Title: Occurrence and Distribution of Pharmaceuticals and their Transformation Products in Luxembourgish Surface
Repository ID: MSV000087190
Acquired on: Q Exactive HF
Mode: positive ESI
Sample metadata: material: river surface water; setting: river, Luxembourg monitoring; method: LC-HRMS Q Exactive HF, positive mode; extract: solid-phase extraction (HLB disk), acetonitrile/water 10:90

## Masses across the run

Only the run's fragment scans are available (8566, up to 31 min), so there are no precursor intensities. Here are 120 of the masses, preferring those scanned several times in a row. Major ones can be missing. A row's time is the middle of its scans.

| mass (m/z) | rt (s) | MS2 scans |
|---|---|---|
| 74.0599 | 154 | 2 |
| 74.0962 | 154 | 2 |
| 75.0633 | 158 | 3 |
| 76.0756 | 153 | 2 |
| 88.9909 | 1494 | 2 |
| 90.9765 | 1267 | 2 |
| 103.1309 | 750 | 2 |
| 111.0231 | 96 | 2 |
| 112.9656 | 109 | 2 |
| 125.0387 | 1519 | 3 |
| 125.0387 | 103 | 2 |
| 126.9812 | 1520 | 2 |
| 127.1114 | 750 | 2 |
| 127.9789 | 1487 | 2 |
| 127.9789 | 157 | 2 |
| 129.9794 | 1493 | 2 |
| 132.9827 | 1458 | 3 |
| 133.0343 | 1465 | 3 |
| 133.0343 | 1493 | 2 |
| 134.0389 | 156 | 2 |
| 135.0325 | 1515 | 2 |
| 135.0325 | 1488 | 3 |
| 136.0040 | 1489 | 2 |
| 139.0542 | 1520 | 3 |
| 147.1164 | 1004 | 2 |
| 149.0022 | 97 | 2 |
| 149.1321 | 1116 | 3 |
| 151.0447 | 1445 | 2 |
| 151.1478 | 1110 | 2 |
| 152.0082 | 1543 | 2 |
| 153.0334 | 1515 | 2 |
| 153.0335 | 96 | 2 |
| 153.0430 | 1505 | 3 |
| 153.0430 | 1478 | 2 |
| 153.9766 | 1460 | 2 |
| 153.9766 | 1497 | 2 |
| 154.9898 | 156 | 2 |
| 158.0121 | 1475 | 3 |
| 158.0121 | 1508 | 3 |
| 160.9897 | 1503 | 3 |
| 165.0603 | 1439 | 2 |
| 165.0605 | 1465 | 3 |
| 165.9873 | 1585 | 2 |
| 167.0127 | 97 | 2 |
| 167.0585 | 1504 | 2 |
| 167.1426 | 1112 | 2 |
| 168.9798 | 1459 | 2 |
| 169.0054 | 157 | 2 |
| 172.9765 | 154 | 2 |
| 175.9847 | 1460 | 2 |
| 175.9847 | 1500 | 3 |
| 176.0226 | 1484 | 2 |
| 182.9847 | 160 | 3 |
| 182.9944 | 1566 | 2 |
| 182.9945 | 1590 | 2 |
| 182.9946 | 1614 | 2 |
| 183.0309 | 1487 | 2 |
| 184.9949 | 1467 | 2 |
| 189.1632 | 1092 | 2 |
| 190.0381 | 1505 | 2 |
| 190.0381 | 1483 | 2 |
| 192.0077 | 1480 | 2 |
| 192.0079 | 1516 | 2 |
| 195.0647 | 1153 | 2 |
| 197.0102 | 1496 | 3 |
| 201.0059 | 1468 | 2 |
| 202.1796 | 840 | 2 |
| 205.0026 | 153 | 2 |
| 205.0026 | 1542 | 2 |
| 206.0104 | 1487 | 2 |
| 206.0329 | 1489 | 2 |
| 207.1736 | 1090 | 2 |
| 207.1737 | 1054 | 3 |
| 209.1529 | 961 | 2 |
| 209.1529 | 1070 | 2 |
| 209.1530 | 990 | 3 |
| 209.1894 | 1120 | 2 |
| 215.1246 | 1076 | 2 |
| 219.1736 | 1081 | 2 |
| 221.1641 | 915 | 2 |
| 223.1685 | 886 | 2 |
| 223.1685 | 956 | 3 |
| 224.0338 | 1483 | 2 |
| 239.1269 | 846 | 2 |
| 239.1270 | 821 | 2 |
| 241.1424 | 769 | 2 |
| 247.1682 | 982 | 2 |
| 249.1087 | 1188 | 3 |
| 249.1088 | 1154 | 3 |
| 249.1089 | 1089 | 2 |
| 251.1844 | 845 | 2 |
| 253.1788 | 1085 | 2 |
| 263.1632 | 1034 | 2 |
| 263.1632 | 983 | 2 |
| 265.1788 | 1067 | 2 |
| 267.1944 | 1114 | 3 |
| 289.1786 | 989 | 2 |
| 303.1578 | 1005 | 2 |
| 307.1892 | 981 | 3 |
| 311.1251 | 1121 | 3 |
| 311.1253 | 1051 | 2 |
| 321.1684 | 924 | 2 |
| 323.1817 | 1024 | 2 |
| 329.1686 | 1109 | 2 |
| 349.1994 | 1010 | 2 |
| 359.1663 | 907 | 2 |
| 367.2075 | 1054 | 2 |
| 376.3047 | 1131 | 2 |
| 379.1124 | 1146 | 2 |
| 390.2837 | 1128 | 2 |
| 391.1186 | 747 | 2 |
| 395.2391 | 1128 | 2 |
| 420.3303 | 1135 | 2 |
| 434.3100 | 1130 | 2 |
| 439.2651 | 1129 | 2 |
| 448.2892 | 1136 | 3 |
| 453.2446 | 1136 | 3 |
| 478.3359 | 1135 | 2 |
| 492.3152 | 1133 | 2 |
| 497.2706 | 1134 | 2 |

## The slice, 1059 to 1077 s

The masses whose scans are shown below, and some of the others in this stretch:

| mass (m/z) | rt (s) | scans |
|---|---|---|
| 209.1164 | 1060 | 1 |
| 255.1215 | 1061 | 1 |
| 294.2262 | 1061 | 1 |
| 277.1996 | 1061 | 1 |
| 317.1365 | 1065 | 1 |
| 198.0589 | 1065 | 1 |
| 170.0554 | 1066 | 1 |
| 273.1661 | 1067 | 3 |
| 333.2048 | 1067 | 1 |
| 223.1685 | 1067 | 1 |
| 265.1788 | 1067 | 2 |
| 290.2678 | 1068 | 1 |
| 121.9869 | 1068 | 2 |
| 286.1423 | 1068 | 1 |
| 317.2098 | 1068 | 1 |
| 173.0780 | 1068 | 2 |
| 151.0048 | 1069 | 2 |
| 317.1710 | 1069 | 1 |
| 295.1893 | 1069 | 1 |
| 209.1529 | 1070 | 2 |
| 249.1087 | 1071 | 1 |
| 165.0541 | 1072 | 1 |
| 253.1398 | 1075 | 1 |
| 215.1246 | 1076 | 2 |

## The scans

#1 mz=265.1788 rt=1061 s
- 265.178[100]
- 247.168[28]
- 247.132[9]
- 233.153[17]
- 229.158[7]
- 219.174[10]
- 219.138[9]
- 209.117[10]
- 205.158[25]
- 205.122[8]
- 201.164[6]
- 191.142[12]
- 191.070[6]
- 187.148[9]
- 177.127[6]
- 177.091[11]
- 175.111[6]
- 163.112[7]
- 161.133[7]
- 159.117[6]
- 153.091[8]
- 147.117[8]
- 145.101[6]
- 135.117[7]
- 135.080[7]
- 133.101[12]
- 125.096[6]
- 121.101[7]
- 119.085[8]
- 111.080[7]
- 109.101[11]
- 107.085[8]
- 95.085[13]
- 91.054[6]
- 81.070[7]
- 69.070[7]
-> The ion is C16H25O3+. Estimated probability 0.99.
Peak formulas, by exact mass: m/z 69.070 C5H9+; m/z 81.070 C6H9+; m/z 91.054 C7H7+; m/z 95.085 C7H11+; m/z 107.085 C8H11+; m/z 109.101 C8H13+; m/z 111.080 C7H11O+; m/z 119.085 C9H11+; m/z 121.101 C9H13+; m/z 125.096 C8H13O+; m/z 133.101 C10H13+; m/z 135.080 C9H11O+; m/z 135.117 C10H15+; m/z 145.101 C11H13+; m/z 147.117 C11H15+; m/z 153.091 C9H13O2+; m/z 159.117 C12H15+; m/z 161.133 C12H17+; m/z 163.112 C11H15O+; m/z 175.111 C12H15O+; m/z 177.091 C11H13O2+; m/z 177.127 C12H17O+; m/z 187.148 C14H19+; m/z 191.142 C13H19O+; m/z 201.164 C15H21+; m/z 205.122 C13H17O2+; m/z 205.158 C14H21O+; m/z 209.117 C12H17O3+; m/z 219.138 C14H19O2+; m/z 219.174 C15H23O+; m/z 229.158 C16H21O+; m/z 233.153 C15H21O2+; m/z 247.168 C16H23O2+; m/z 265.178 C16H25O3+ (precursor)

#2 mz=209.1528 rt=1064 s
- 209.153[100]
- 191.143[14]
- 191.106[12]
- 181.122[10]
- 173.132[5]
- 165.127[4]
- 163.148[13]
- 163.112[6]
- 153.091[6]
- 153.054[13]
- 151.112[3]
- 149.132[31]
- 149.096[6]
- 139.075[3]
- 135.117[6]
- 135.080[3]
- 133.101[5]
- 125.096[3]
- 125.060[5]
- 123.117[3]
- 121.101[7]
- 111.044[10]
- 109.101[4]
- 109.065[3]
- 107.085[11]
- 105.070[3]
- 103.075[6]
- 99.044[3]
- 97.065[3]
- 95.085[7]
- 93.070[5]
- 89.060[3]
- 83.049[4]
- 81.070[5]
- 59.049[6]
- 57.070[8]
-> Ion C13H21O2+, likely [M+H]+ of C13H20O2; structure open. Estimated probability 0.84.
Peak formulas, by exact mass: m/z 57.070 C4H9+; m/z 59.049 C3H7O+; m/z 81.070 C6H9+; m/z 83.049 C5H7O+; m/z 93.070 C7H9+; m/z 95.085 C7H11+; m/z 97.065 C6H9O+; m/z 99.044 C5H7O2+; m/z 103.075 C5H11O2+; m/z 105.070 C8H9+; m/z 107.085 C8H11+; m/z 109.065 C7H9O+; m/z 109.101 C8H13+; m/z 111.044 C6H7O2+; m/z 121.101 C9H13+; m/z 123.117 C9H15+; m/z 125.060 C7H9O2+; m/z 125.096 C8H13O+; m/z 133.101 C10H13+; m/z 135.080 C9H11O+; m/z 135.117 C10H15+; m/z 139.075 C8H11O2+; m/z 149.096 C10H13O+; m/z 149.132 C11H17+; m/z 151.112 C10H15O+; m/z 153.091 C9H13O2+; m/z 163.112 C11H15O+; m/z 163.148 C12H19+; m/z 165.127 C11H17O+; m/z 173.132 C13H17+; m/z 181.122 C11H17O2+; m/z 191.143 C13H19O+; m/z 209.153 C13H21O2+ (precursor)

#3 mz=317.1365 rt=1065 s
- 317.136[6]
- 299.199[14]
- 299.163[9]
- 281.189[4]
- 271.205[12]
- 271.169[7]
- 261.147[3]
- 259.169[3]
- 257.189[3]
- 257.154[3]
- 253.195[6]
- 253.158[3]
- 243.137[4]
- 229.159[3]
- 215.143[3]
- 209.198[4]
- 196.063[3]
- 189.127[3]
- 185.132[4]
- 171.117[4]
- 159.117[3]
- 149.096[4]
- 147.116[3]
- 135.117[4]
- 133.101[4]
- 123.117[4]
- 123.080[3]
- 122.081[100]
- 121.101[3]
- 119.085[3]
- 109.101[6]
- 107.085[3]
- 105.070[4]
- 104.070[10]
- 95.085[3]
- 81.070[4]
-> Ion formula probably C18H21O5+. The call may need more than this one scan. Much of the strong signal is not assigned to this ion.

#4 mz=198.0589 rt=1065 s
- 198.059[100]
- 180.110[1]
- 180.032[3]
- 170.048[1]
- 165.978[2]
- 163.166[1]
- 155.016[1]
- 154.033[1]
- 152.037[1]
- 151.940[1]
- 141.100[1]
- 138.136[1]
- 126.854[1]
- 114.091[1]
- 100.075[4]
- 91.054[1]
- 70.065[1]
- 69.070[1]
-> Ion formula probably C6H13FNO3S+. A better scan would help confirm this.

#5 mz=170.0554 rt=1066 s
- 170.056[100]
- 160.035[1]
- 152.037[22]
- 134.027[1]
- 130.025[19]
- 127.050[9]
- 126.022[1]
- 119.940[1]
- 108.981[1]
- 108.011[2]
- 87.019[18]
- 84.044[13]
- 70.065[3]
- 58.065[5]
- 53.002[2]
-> Mass differences fit HNCO to 127.050. By mass alone: 127.050 C5H7N2O2+, 84.044 C4H6NO+, 70.065 C4H8N+. Commonly read as 84.044 (glutamate or glutamine fragment), though other structures fit. Formula: undetermined. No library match.

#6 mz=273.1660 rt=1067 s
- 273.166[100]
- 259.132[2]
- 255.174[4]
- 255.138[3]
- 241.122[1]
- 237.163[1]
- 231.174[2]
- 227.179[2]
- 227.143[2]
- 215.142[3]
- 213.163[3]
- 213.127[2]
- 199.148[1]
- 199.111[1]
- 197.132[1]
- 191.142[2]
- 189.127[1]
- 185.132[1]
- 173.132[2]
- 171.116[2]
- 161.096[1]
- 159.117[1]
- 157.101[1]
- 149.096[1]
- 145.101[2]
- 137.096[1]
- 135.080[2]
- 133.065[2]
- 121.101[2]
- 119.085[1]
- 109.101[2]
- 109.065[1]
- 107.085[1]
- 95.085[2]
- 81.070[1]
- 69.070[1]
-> By mass alone: 173.132 C13H17+, 171.116 C13H15+, 159.117 C12H15+, 157.101 C12H13+, 145.101 C11H13+, 121.101 C9H13+, 119.085 C9H11+, 109.101 C8H13+, 107.085 C8H11+, 95.085 C7H11+, 81.070 C6H9+, 69.070 C5H9+. Formula: undetermined. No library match.

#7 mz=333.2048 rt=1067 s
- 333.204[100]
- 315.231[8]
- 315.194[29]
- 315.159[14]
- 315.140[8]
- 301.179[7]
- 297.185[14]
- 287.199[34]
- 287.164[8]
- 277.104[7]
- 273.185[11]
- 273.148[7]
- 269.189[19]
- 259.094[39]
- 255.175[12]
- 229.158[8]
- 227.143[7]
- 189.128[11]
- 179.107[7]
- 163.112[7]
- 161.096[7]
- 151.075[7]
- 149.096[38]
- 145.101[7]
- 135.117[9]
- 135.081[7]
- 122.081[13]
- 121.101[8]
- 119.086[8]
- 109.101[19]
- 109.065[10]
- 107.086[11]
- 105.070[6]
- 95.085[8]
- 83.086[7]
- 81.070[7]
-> The ion is C20H29O4+. Estimated probability 0.99.
Peak formulas, by exact mass: m/z 81.070 C6H9+; m/z 83.086 C6H11+; m/z 95.085 C7H11+; m/z 105.070 C8H9+; m/z 107.086 C8H11+; m/z 109.065 C7H9O+; m/z 109.101 C8H13+; m/z 119.086 C9H11+; m/z 121.101 C9H13+; m/z 135.081 C9H11O+; m/z 135.117 C10H15+; m/z 145.101 C11H13+; m/z 149.096 C10H13O+; m/z 151.075 C9H11O2+; m/z 161.096 C11H13O+; m/z 163.112 C11H15O+; m/z 179.107 C11H15O2+; m/z 189.128 C13H17O+; m/z 227.143 C16H19O+; m/z 229.158 C16H21O+; m/z 255.175 C18H23O+; m/z 269.189 C19H25O+; m/z 273.148 C17H21O3+; m/z 273.185 C18H25O2+; m/z 287.164 C18H23O3+; m/z 287.199 C19H27O2+; m/z 297.185 C20H25O2+; m/z 301.179 C19H25O3+; m/z 315.194 C20H27O3+; m/z 333.204 C20H29O4+ (precursor)

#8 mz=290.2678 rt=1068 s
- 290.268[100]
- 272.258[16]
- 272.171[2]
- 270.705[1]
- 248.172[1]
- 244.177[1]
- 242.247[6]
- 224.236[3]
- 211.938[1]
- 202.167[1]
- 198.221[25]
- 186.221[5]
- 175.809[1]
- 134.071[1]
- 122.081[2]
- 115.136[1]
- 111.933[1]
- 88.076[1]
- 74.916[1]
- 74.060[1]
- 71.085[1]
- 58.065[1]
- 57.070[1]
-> Tentatively 2-(dodecylamino)-2-(hydroxymethyl)propane-1,3-diol, CCCCCCCCCCCCNC(CO)(CO)CO or a related isomer (C16H35NO3, [M+H]+). Estimated probability 0.65. Class: Organonitrogen compounds.
Peak formulas, by exact mass: m/z 57.070 C4H9+; m/z 74.060 C3H8NO+; m/z 122.081 C4H12NO3+; m/z 186.221 C12H28N+; m/z 198.221 C13H28N+; m/z 224.236 C15H30N+; m/z 242.247 C15H32NO+; m/z 272.258 C16H34NO2+; m/z 290.268 C16H36NO3+ (precursor)

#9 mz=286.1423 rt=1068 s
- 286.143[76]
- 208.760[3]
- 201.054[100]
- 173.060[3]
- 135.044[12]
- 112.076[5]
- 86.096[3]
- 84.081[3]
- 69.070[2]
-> [M+H]+, C17H19NO3, O=C(C=CC=Cc1ccc2c(c1)OCO2)N1CCCCC1, Piperine [level 2]. Class: Alkaloids and derivatives.
Peak formulas, by exact mass: m/z 69.070 C5H9+; m/z 84.081 C5H10N+ tetrahydropyridinium (piperidine type); m/z 86.096 C5H12N+; m/z 112.076 C6H10NO+; m/z 135.044 C8H7O2+; m/z 173.060 C11H9O2+; m/z 201.054 C12H9O3+; m/z 286.143 C17H20NO3+ (precursor)

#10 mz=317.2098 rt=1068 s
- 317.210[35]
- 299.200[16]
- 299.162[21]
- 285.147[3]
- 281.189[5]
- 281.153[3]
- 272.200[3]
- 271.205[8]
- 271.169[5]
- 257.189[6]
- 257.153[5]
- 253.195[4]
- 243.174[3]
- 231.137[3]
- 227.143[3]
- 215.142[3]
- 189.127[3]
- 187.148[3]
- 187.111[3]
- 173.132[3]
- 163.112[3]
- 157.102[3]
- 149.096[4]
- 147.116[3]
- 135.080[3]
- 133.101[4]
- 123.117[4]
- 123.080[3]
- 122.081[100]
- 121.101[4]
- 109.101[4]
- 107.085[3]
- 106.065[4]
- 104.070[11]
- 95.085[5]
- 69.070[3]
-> Ion formula probably C20H29O3+. Much of the strong signal is not assigned to this ion.

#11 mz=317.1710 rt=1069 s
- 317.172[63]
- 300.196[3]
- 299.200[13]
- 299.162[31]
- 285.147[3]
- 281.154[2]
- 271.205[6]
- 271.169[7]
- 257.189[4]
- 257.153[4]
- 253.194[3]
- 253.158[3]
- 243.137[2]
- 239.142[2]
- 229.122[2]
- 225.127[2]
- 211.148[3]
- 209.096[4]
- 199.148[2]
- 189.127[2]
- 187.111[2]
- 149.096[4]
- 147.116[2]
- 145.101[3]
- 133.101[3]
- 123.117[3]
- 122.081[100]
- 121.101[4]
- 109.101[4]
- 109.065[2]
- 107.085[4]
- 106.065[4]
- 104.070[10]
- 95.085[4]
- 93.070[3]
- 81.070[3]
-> Ion formula probably C17H26NaO4+. A better scan would help confirm this.

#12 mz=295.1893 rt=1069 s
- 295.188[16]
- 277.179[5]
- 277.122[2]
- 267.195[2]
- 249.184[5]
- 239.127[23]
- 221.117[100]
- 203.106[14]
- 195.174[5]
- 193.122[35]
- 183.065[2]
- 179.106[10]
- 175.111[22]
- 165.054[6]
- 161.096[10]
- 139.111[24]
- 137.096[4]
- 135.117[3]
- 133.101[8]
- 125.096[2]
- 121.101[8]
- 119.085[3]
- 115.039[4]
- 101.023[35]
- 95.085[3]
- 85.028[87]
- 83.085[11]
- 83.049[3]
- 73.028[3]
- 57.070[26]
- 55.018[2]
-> Ion C17H27O4+, likely [M+H]+ of C17H26O4; structure open. Estimated probability 0.88.
Peak formulas, by exact mass: m/z 57.070 C4H9+; m/z 83.085 C6H11+; m/z 85.028 C4H5O2+; m/z 101.023 C4H5O3+; m/z 115.039 C5H7O3+; m/z 121.101 C9H13+; m/z 133.101 C10H13+; m/z 139.111 C9H15O+; m/z 161.096 C11H13O+; m/z 165.054 C9H9O3+; m/z 175.111 C12H15O+; m/z 179.106 C11H15O2+; m/z 193.122 C12H17O2+; m/z 195.174 C13H23O+; m/z 221.117 C13H17O3+; m/z 239.127 C13H19O4+; m/z 249.184 C16H25O2+; m/z 277.179 C17H25O3+; m/z 295.188 C17H27O4+ (precursor)

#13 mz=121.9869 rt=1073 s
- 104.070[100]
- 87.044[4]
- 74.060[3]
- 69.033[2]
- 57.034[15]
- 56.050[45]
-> Reads as inorganic or metal-containing ion. A better scan would help confirm this. Estimated probability 0.78.

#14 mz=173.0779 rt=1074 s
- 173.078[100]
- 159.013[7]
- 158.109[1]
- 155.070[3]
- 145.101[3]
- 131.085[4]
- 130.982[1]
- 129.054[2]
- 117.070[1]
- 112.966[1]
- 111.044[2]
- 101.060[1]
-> Ion formula probably C6H14NaO4+. This ion alone may not settle the call.

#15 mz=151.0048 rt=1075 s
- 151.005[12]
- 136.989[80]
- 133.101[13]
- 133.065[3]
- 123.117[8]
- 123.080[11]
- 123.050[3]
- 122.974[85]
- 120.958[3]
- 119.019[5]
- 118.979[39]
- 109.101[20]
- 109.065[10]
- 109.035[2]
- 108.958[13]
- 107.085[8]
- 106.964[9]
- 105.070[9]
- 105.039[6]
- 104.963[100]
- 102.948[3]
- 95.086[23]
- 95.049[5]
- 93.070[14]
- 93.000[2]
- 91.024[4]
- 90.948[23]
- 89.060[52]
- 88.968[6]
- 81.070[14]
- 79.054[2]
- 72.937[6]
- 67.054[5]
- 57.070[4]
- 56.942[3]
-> Reads as inorganic or metal-containing ion. Estimated probability 0.80.

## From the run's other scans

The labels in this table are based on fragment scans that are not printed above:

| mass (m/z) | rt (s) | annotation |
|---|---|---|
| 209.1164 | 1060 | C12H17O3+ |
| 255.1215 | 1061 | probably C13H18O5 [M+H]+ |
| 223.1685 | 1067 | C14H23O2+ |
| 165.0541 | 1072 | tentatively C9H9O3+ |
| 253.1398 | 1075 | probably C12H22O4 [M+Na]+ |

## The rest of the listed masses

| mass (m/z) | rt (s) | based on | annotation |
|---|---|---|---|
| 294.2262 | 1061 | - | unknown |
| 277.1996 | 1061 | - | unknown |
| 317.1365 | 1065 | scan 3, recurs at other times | tentatively C18H21O5+ (the spectrum may be mixed) (perhaps background, or a peak's tail) |
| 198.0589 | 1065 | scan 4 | tentatively C6H13FNO3S+ |
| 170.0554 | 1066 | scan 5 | unknown |
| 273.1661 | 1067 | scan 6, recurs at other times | unknown (perhaps background, or a peak's tail) |
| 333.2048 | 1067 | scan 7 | C20H29O4+ |
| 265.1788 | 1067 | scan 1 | C16H25O3+ |
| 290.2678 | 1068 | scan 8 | tentatively 2-(dodecylamino)-2-(hydroxymethyl)propane-1,3-diol or an isomer, C16H35NO3 [M+H]+, usually a lab contaminant |
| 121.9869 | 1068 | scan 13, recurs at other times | probably an inorganic or metal-containing ion (perhaps background, or a peak's tail) |
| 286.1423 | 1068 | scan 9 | putatively Piperine, C17H19NO3 [M+H]+ |
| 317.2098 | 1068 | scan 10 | tentatively C20H29O3+ (the spectrum may be mixed) |
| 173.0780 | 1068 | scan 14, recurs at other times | tentatively C6H14NaO4+ (perhaps background, or a peak's tail) |
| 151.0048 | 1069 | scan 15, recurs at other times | probably an inorganic or metal-containing ion (perhaps background, or a peak's tail) |
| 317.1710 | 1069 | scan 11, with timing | probably [M+Na]+ of the molecule that gives 295.1893 (C17H26O4) |
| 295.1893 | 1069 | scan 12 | probably C17H26O4 [M+H]+ |
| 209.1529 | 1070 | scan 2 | probably C13H20O2 [M+H]+ |
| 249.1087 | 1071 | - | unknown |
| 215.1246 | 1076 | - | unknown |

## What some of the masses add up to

- At 1069 s, 2 masses probably come from one molecule, C17H26O4: 295.1893 [M+H]+ and 317.1710 [M+Na]+.